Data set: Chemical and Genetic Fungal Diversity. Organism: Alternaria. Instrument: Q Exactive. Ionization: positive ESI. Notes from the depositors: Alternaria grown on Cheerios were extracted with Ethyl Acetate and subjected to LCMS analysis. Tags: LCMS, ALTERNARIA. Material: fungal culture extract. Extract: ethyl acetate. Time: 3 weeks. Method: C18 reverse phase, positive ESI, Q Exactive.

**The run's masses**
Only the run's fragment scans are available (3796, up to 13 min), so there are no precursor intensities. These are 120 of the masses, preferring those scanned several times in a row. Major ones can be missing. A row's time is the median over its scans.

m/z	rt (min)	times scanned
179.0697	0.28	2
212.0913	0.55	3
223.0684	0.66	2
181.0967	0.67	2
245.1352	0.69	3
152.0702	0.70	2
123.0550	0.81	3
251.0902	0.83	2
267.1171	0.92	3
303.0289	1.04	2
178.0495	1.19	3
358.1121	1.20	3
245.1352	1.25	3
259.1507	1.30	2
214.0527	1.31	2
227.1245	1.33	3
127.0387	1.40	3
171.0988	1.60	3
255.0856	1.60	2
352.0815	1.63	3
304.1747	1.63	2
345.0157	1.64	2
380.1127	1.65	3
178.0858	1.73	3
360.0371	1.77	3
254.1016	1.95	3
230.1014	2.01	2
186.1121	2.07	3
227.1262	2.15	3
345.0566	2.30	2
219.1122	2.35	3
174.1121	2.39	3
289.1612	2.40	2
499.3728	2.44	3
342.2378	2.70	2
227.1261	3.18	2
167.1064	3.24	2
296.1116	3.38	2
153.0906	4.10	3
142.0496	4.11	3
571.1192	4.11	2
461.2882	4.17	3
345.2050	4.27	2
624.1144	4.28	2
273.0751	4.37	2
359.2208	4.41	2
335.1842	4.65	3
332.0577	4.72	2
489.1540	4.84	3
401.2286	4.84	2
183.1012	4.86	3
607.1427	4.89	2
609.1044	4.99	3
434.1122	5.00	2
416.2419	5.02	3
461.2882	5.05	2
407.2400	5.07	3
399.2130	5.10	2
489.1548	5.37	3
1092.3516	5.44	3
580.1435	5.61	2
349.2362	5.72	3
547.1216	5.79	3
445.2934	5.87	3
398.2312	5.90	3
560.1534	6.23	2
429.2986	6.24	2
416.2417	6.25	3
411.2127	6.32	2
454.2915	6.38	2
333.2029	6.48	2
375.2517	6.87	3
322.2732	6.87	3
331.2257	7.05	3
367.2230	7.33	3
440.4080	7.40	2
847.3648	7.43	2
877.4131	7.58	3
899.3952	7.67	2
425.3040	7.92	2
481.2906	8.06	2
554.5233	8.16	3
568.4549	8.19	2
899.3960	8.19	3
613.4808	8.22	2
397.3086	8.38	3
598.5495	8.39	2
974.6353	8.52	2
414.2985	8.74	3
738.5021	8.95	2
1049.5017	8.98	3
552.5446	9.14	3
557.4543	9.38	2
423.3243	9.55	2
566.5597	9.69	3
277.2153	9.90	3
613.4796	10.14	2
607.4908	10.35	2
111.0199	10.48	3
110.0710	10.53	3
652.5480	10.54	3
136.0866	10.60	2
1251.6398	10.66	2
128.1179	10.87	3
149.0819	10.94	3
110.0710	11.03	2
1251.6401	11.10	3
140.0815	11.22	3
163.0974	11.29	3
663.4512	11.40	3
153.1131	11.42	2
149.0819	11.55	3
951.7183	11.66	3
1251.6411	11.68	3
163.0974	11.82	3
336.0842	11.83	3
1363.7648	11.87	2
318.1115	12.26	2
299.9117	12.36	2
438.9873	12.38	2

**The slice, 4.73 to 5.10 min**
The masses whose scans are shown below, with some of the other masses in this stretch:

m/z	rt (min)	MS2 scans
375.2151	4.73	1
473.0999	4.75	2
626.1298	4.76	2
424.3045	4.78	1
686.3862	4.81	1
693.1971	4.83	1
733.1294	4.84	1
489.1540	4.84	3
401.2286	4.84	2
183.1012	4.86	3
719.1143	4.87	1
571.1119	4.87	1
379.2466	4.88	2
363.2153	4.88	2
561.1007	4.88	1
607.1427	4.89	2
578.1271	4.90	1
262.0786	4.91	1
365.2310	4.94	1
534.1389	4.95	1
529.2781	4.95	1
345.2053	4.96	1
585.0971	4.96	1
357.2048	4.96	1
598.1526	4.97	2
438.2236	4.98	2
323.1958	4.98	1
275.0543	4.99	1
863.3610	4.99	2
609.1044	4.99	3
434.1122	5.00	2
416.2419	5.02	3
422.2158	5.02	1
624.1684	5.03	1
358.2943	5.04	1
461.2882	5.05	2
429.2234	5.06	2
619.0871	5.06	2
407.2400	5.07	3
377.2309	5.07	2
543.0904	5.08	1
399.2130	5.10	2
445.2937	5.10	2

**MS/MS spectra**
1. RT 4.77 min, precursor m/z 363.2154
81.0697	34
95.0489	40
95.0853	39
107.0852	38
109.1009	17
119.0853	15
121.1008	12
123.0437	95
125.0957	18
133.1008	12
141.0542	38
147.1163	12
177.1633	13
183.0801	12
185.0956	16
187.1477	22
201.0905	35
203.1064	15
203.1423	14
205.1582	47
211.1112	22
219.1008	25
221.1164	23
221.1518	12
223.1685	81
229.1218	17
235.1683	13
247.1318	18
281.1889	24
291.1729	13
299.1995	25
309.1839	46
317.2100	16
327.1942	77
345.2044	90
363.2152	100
Composition C21H31O5+; not identified further. Confidence 1.00. Class: Prenol lipids.
Fragment ions: 363.2152 = C21H31O5+ (precursor); 345.2044 = C21H29O4+ loss of H2O; 327.1942 = C21H27O3+ loss of 2 H2O; 317.2100 = C20H29O3+ loss of CH2O2; 309.1839 = C21H25O2+ loss of 3 H2O; 299.1995 = C20H27O2+ loss of CH2O2 + H2O; 291.1729 = C21H23O+; 281.1889 = C20H25O+; 247.1318 = C15H19O3+; 235.1683 = C15H23O2+; 229.1218 = C15H17O2+; 223.1685 = C14H23O2+; 221.1164 = C13H17O3+; 219.1008 = C13H15O3+; 205.1582 = C14H21O+; 203.1423 = C14H19O+; 203.1064 = C13H15O2+; 201.0905 = C13H13O2+; 187.1477 = C14H19+; 185.0956 = C13H13O+; 183.0801 = C13H11O+; 177.1633 = C13H21+; 147.1163 = C11H15+; 141.0542 = C7H9O3+; 133.1008 = C10H13+; 125.0957 = C8H13O+; 123.0437 = C7H7O2+; 121.1008 = C9H13+; 119.0853 = C9H11+; 109.1009 = C8H13+; 107.0852 = C8H11+; 95.0853 = C7H11+; 95.0489 = C6H7O+; 81.0697 = C6H9+

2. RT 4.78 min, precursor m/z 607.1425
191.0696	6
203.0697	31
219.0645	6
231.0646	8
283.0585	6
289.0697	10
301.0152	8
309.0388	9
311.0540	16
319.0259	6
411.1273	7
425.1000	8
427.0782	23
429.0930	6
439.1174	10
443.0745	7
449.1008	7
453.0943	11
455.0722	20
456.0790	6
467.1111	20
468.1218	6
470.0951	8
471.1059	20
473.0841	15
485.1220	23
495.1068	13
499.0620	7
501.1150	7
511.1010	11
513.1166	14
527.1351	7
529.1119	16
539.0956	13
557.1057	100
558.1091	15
Tentative composition C31H27O13+. Confidence 0.82.
Fragment ions: 557.1057 = C30H21O11+; 539.0956 = C30H19O10+; 529.1119 = C29H21O10+ loss of C2H6O3; 513.1166 = C29H21O9+ loss of C2H6O4; 511.1010 = C29H19O9+; 501.1150 = C28H21O9+; 495.1068 = C29H19O8+; 485.1220 = C28H21O8+; 473.0841 = C26H17O9+; 471.1059 = C27H19O8+; 467.1111 = C28H19O7+; 453.0943 = C27H17O7+; 449.1008 = C28H17O6+; 443.0745 = C25H15O8+; 439.1174 = C27H19O6+; 425.1000 = C26H17O6+; 311.0540 = C17H11O6+; 309.0388 = C17H9O6+; 289.0697 = C15H13O6+; 283.0585 = C16H11O5+; 231.0646 = C13H11O4+; 219.0645 = C12H11O4+; 203.0697 = C12H11O3+; 191.0696 = C11H11O3+

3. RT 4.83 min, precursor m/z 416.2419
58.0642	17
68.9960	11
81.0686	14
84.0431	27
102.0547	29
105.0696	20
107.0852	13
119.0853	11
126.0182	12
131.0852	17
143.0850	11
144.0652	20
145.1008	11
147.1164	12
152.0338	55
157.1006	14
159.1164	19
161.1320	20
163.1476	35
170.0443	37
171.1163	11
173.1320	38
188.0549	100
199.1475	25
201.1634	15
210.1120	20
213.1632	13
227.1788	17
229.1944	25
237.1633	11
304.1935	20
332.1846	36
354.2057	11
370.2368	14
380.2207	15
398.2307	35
Likely formula C24H33NO5 ([M+H]+, ion C24H34NO5+). Confidence 0.94.
Fragment ions: 398.2307 = C24H32NO4+ loss of H2O; 380.2207 = C24H30NO3+ loss of 2 H2O; 370.2368 = C23H32NO3+ loss of CH2O2; 354.2057 = C22H28NO3+ loss of C2H6O2; 332.1846 = C19H26NO4+ loss of C5H8O; 237.1633 = C18H21+; 229.1944 = C17H25+; 227.1788 = C17H23+; 213.1632 = C16H21+; 210.1120 = C11H16NO3+; 201.1634 = C15H21+; 199.1475 = C15H19+; 188.0549 = C7H10NO5+; 173.1320 = C13H17+; 171.1163 = C13H15+; 170.0443 = C7H8NO4+; 163.1476 = C12H19+; 161.1320 = C12H17+; 159.1164 = C12H15+; 157.1006 = C12H13+; 152.0338 = C7H6NO3+; 147.1164 = C11H15+; 145.1008 = C11H13+; 144.0652 = C6H10NO3+; 143.0850 = C11H11+; 131.0852 = C10H11+; 126.0182 = C5H4NO3+; 119.0853 = C9H11+; 107.0852 = C8H11+; 105.0696 = C8H9+; 102.0547 = C4H8NO2+; 68.9960 = C3HO2+; 58.0642 = C3H8N+

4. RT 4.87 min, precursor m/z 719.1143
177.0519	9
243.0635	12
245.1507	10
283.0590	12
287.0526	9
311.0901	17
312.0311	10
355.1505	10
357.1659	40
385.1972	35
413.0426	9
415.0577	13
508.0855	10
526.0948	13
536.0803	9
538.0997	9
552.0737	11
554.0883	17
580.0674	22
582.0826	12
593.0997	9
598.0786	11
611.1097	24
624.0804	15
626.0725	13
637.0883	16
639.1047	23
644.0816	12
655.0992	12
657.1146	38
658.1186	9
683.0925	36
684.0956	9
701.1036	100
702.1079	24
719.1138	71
Neutral losses: H2O to 701.1036, 2 H2O to 683.0925, CH2O2 + H2O to 655.0992, C2H5NO2 to 644.0816. Candidate ion formulas, none certain: C25H27N4O21+ 0.38. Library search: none.

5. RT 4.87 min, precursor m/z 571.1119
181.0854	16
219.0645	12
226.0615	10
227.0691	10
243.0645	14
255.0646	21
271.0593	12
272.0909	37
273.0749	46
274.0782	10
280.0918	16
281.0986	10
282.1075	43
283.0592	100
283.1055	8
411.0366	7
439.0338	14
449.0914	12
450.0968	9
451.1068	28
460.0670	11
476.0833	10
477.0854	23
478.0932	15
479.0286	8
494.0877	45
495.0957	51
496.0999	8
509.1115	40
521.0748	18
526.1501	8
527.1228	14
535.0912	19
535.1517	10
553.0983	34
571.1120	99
Level 4: C26H15FN8O7 | [M+H]+.
Fragment ions: 571.1120 = C26H16FN8O7+ (precursor); 553.0983 = C26H14FN8O6+ loss of H2O; 527.1228 = C25H16FN8O5+ loss of CO2; 509.1115 = C25H14FN8O4+ loss of CH2O3; 495.0957 = C24H12FN8O4+ loss of C2H4O3; 451.1068 = C25H14FN5O3+•; 449.0914 = C25H12FN5O3+•; 283.0592 = C16H11O5+; 271.0593 = C15H11O5+; 255.0646 = C15H11O4+; 243.0645 = C14H11O4+; 227.0691 = C14H11O3+

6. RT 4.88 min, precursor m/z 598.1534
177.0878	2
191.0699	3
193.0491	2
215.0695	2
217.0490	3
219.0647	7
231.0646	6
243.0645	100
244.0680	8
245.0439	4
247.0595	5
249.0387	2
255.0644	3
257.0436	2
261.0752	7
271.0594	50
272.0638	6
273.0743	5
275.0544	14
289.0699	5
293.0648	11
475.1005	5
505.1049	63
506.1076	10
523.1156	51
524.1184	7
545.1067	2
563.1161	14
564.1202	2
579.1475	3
Likely formula C29H24O13 ([M+NH4]+, ion C29H28NO13+). Confidence 0.94.
Fragment ions: 563.1161 = C29H23O12+ loss of H2O + NH3; 475.1005 = C26H19O9+; 293.0648 = C14H13O7+; 289.0699 = C15H13O6+; 275.0544 = C14H11O6+; 273.0743 = C15H13O5+; 271.0594 = C15H11O5+; 261.0752 = C14H13O5+; 247.0595 = C13H11O5+; 245.0439 = C13H9O5+; 243.0645 = C14H11O4+; 231.0646 = C13H11O4+; 219.0647 = C12H11O4+

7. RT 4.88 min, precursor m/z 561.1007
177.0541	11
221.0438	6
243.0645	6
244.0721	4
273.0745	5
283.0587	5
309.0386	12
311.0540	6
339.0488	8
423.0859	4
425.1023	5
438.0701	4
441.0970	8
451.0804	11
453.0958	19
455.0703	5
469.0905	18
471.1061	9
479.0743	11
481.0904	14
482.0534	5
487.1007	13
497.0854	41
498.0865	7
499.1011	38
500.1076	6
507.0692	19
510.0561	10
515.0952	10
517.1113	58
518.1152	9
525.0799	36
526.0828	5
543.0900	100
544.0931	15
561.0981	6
Composition C29H21O12+; not identified further. Confidence 0.93.
Fragment ions: 561.0981 = C29H21O12+ (precursor); 543.0900 = C29H19O11+ loss of H2O; 525.0799 = C29H17O10+ loss of 2 H2O; 517.1113 = C28H21O10+ loss of CO2; 515.0952 = C28H19O10+ loss of CH2O2; 507.0692 = C29H15O9+ loss of 3 H2O; 499.1011 = C28H19O9+ loss of CH2O3; 497.0854 = C28H17O9+ loss of CH2O2 + H2O; 487.1007 = C27H19O9+ loss of C2H2O3; 481.0904 = C28H17O8+ loss of CH4O4; 479.0743 = C28H15O8+; 471.1061 = C27H19O8+ loss of C2H2O4; 469.0905 = C27H17O8+ loss of C2H4O4; 453.0958 = C27H17O7+; 451.0804 = C27H15O7+; 441.0970 = C26H17O7+; 425.1023 = C26H17O6+; 423.0859 = C26H15O6+; 339.0488 = C18H11O7+; 311.0540 = C17H11O6+; 309.0386 = C17H9O6+; 283.0587 = C16H11O5+; 273.0745 = C15H13O5+; 243.0645 = C14H11O4+; 221.0438 = C11H9O5+; 177.0541 = C10H9O3+

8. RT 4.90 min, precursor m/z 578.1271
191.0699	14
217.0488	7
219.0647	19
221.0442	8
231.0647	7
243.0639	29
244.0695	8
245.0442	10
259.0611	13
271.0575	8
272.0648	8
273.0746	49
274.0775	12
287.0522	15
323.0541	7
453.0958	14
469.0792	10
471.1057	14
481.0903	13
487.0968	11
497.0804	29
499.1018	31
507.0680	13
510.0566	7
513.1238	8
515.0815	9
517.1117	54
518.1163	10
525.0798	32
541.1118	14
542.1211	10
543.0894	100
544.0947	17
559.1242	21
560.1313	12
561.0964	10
Likely formula C29H20O12 ([M+NH4]+, ion C29H24NO12+). Confidence 0.72.
Fragment ions: 543.0894 = C29H19O11+ loss of H2O + NH3; 525.0798 = C29H17O10+ loss of 2 H2O + NH3; 517.1117 = C28H21O10+ loss of CH3NO2; 507.0680 = C29H15O9+; 499.1018 = C28H19O9+ loss of CH5NO3; 481.0903 = C28H17O8+; 471.1057 = C27H19O8+; 453.0958 = C27H17O7+; 323.0541 = C18H11O6+; 273.0746 = C15H13O5+; 245.0442 = C13H9O5+; 243.0639 = C14H11O4+; 231.0647 = C13H11O4+; 221.0442 = C11H9O5+; 219.0647 = C12H11O4+; 217.0488 = C12H9O4+; 191.0699 = C11H11O3+

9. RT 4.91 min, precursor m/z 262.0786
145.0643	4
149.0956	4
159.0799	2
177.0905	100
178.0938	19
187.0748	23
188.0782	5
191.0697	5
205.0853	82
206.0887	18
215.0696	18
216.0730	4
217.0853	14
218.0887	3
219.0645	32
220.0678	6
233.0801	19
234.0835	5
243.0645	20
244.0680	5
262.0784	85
Composition C14H13O5+; not identified further. The selected precursor is its M+1 isotope peak. Confidence 0.93.

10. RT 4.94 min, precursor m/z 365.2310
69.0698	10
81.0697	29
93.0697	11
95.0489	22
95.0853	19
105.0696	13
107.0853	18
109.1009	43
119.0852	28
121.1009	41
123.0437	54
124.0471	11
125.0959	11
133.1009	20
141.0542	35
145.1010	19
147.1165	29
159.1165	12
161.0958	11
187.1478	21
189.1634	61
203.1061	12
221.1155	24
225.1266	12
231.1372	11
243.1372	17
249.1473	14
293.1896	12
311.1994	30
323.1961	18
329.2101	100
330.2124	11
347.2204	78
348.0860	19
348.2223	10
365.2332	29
Composition C21H33O5+; not identified further. Confidence 1.00.
Fragment ions: 365.2332 = C21H33O5+ (precursor); 347.2204 = C21H31O4+ loss of H2O; 329.2101 = C21H29O3+ loss of 2 H2O; 311.1994 = C21H27O2+ loss of 3 H2O; 293.1896 = C21H25O+; 249.1473 = C15H21O3+; 231.1372 = C15H19O2+; 203.1061 = C13H15O2+; 189.1634 = C14H21+; 187.1478 = C14H19+; 161.0958 = C11H13O+; 159.1165 = C12H15+; 147.1165 = C11H15+; 145.1010 = C11H13+; 141.0542 = C7H9O3+; 133.1009 = C10H13+; 125.0959 = C8H13O+; 123.0437 = C7H7O2+; 121.1009 = C9H13+; 119.0852 = C9H11+; 109.1009 = C8H13+; 107.0853 = C8H11+; 105.0696 = C8H9+; 95.0853 = C7H11+; 95.0489 = C6H7O+; 93.0697 = C7H9+; 81.0697 = C6H9+; 69.0698 = C5H9+

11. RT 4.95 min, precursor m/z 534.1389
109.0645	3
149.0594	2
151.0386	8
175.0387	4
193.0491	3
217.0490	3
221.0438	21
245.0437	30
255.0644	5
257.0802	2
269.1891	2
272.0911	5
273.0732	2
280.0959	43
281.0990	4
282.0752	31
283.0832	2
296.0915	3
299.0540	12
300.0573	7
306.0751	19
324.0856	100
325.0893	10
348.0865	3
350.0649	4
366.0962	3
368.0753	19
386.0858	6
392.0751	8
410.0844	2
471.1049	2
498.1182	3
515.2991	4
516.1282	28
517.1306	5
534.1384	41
Likely formula C28H23NO10 ([M+H]+, ion C28H24NO10+). Confidence 0.81.
Fragment ions: 534.1384 = C28H24NO10+ (precursor); 516.1282 = C28H22NO9+ loss of H2O; 392.0751 = C21H14NO7+; 386.0858 = C19H16NO8+; 368.0753 = C19H14NO7+; 324.0856 = C18H14NO5+; 306.0751 = C18H12NO4+; 299.0540 = C16H11O6+; 282.0752 = C16H12NO4+; 280.0959 = C17H14NO3+; 272.0911 = C15H14NO4+; 255.0644 = C15H11O4+; 245.0437 = C13H9O5+; 221.0438 = C11H9O5+; 151.0386 = C8H7O3+

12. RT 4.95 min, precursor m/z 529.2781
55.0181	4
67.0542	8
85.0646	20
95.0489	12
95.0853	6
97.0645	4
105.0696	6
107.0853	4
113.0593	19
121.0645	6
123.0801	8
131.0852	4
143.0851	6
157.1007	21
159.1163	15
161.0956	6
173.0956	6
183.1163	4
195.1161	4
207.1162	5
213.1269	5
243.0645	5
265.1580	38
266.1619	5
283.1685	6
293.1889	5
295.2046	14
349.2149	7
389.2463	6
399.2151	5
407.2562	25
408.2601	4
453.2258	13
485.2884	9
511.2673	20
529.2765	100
Composition C30H41O8+; not identified further. Confidence 0.97.
Fragment ions: 529.2765 = C30H41O8+ (precursor); 511.2673 = C30H39O7+ loss of H2O; 485.2884 = C29H41O6+ loss of CO2; 453.2258 = C27H33O6+ loss of C3H8O2; 407.2562 = C27H35O3+; 399.2151 = C24H31O5+; 389.2463 = C27H33O2+; 349.2149 = C24H29O2+; 295.2046 = C21H27O+; 293.1889 = C21H25O+; 283.1685 = C19H23O2+; 265.1580 = C19H21O+; 243.0645 = C14H11O4+; 213.1269 = C15H17O+; 207.1162 = C16H15+; 195.1161 = C15H15+; 183.1163 = C14H15+; 173.0956 = C12H13O+; 161.0956 = C11H13O+; 159.1163 = C12H15+; 157.1007 = C12H13+; 143.0851 = C11H11+; 131.0852 = C10H11+; 123.0801 = C8H11O+; 121.0645 = C8H9O+; 113.0593 = C6H9O2+; 107.0853 = C8H11+; 105.0696 = C8H9+; 97.0645 = C6H9O+; 95.0853 = C7H11+; 95.0489 = C6H7O+; 85.0646 = C5H9O+; 67.0542 = C5H7+; 55.0181 = C3H3O+

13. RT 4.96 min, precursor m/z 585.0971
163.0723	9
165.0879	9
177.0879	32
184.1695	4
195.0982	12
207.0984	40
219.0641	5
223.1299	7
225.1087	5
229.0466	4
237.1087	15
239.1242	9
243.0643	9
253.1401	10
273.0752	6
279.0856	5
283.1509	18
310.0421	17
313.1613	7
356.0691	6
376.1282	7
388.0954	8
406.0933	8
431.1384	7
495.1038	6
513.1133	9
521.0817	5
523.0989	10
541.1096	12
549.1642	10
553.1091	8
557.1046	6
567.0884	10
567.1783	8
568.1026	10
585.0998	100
Neutral losses: H2O to 567.0884, CH2O2 + H2O to 521.0817. No formula scored well. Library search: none.

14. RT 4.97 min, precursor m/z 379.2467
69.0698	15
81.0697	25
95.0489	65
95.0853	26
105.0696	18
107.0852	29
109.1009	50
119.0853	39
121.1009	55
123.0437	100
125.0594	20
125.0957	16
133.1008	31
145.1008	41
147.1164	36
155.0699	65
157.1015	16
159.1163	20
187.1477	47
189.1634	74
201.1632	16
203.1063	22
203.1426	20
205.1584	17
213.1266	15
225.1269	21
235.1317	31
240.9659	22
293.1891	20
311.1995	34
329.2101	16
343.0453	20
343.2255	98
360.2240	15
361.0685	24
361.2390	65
Composition C22H35O5+; not identified further. Confidence 1.00.
Fragment ions: 343.2255 = C22H31O3+ loss of 2 H2O; 329.2101 = C21H29O3+; 311.1995 = C21H27O2+; 293.1891 = C21H25O+; 235.1317 = C14H19O3+; 205.1584 = C14H21O+; 203.1426 = C14H19O+; 203.1063 = C13H15O2+; 201.1632 = C15H21+; 189.1634 = C14H21+; 187.1477 = C14H19+; 159.1163 = C12H15+; 157.1015 = C12H13+; 155.0699 = C8H11O3+; 147.1164 = C11H15+; 145.1008 = C11H13+; 133.1008 = C10H13+; 125.0957 = C8H13O+; 125.0594 = C7H9O2+; 123.0437 = C7H7O2+; 121.1009 = C9H13+; 119.0853 = C9H11+; 109.1009 = C8H13+; 107.0852 = C8H11+; 105.0696 = C8H9+; 95.0853 = C7H11+; 95.0489 = C6H7O+; 81.0697 = C6H9+; 69.0698 = C5H9+

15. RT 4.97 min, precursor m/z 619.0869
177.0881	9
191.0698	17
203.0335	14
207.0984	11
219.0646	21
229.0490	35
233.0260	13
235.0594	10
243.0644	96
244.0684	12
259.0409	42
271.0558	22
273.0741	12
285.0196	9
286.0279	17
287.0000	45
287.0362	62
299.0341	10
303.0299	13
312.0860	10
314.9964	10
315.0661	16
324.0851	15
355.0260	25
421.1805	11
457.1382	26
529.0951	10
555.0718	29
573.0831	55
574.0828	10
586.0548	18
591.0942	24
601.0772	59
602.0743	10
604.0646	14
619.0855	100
Neutral losses: H2O to 601.0772, CH2O2 to 573.0831, CH2O2 + H2O to 555.0718. Candidate ion formulas, none certain: C20H25F2N2O16S+ 0.50; C19H23F3N4O14P+ 0.50. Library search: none.

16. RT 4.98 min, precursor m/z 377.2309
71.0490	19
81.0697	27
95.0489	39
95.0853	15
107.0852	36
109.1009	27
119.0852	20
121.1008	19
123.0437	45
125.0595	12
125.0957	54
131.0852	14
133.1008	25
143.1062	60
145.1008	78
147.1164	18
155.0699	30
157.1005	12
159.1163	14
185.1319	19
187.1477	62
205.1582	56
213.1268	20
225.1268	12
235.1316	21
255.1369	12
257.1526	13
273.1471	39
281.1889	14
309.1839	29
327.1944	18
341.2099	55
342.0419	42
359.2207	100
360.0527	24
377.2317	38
Composition C22H33O5+; not identified further. Confidence 1.00. Class: Prenol lipids.
Fragment ions: 377.2317 = C22H33O5+ (precursor); 359.2207 = C22H31O4+ loss of H2O; 341.2099 = C22H29O3+ loss of 2 H2O; 327.1944 = C21H27O3+; 309.1839 = C21H25O2+; 281.1889 = C20H25O+; 273.1471 = C17H21O3+; 257.1526 = C17H21O2+; 235.1316 = C14H19O3+; 213.1268 = C15H17O+; 205.1582 = C14H21O+; 187.1477 = C14H19+; 185.1319 = C14H17+; 159.1163 = C12H15+; 157.1005 = C12H13+; 155.0699 = C8H11O3+; 147.1164 = C11H15+; 145.1008 = C11H13+; 143.1062 = C8H15O2+; 133.1008 = C10H13+; 131.0852 = C10H11+; 125.0957 = C8H13O+; 125.0595 = C7H9O2+; 123.0437 = C7H7O2+; 121.1008 = C9H13+; 119.0852 = C9H11+; 109.1009 = C8H13+; 107.0852 = C8H11+; 95.0853 = C7H11+; 95.0489 = C6H7O+; 81.0697 = C6H9+; 71.0490 = C4H7O+

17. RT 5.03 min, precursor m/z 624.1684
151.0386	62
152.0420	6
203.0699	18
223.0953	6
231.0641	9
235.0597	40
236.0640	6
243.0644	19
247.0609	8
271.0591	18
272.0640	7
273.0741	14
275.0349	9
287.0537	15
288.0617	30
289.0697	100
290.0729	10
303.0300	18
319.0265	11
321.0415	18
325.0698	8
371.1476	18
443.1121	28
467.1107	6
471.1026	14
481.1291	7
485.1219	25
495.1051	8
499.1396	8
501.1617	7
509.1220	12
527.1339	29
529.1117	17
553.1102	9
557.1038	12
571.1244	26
Tentative composition C31H30NO13+. A better scan would help confirm this. Confidence 0.78.
Fragment ions: 553.1102 = C31H21O10+; 529.1117 = C29H21O10+; 527.1339 = C30H23O9+; 509.1220 = C30H21O8+; 495.1051 = C29H19O8+; 485.1219 = C28H21O8+; 467.1107 = C28H19O7+; 443.1121 = C26H19O7+; 371.1476 = C21H23O6+; 325.0698 = C18H13O6+; 289.0697 = C15H13O6+; 288.0617 = C15H12O6+•; 287.0537 = C15H11O6+; 273.0741 = C15H13O5+; 271.0591 = C15H11O5+; 243.0644 = C14H11O4+; 235.0597 = C12H11O5+; 231.0641 = C13H11O4+; 223.0953 = C12H15O4+; 203.0699 = C12H11O3+; 151.0386 = C8H7O3+
Candidates for C31H26O13 [M+NH4]+, with the chance of each: COC(=O)C12Oc3cc4c(c(O)c3C(=O)C1(O)C(O)CCC2O)C1C=CC2(C4)C(=O)c3cc(C)cc(O)c3C(=O)C2(O)C1=O, p=0.07; COC(=O)C1(C(O)CCC(=O)O)CC(=O)c2c(cc3c(c2O)C2C=CC4(C3)C(=O)c3cc(C)cc(O)c3C(=O)C4(O)C2=O)O1, p=0.03; not listed, p=0.90

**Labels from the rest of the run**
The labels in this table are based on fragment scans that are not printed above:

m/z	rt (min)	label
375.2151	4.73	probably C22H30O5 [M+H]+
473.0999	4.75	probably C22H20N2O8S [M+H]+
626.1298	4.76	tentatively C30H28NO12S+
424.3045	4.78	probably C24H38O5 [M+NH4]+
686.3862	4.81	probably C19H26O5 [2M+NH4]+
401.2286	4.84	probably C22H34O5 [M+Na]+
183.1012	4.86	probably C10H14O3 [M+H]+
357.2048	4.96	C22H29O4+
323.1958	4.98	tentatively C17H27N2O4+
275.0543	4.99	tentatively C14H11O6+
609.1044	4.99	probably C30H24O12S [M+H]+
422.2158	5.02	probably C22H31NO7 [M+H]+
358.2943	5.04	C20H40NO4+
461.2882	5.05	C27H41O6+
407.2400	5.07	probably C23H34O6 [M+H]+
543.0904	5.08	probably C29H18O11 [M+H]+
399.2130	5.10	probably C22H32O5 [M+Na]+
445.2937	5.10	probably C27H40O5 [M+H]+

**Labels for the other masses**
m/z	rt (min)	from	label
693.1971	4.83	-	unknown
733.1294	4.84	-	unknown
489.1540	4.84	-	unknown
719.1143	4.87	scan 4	unknown
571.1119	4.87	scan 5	probably C26H15FN8O7 [M+H]+
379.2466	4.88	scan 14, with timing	probably [M+H]+ of the molecule that gives 401.2286 (C22H34O5)
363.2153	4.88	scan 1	C21H31O5+
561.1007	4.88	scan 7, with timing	probably [M+H]+ of the molecule that gives 578.1271 (C29H20O12)
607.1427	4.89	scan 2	tentatively C31H27O13+
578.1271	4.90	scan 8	probably C29H20O12 [M+NH4]+
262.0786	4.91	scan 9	perhaps an isotope peak of C14H13O5+
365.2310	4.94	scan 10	C21H33O5+
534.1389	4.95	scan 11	probably C28H23NO10 [M+H]+
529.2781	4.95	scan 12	C30H41O8+
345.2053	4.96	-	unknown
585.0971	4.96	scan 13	unknown
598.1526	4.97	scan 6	probably C29H24O13 [M+NH4]+
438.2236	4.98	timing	probably [M+Na]+ of the molecule that gives 416.2419 (C24H33NO5)
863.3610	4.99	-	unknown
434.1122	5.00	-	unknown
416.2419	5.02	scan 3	probably C24H33NO5 [M+H]+
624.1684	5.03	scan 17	tentatively C31H30NO13+
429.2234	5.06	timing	probably [M+Na]+ of the molecule that gives 407.2400 (C23H34O6)
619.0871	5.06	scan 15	unknown
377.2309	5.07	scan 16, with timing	probably [M+H]+ of the molecule that gives 399.2130 (C22H32O5)

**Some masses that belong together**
- At 4.84 min, 2 masses probably come from one molecule, C22H34O5: 401.2286 [M+Na]+ and 379.2466 [M+H]+.
- At 4.90 min, 2 masses probably come from one molecule, C29H20O12: 578.1271 [M+NH4]+ and 561.1007 [M+H]+.
- At 5.02 min, 2 masses probably come from one molecule, C24H33NO5: 416.2419 [M+H]+ and 438.2236 [M+Na]+.
- At 5.07 min, 2 masses probably come from one molecule, C23H34O6: 407.2400 [M+H]+ and 429.2234 [M+Na]+.
- At 5.10 min, 2 masses probably come from one molecule, C22H32O5: 399.2130 [M+Na]+ and 377.2309 [M+H]+.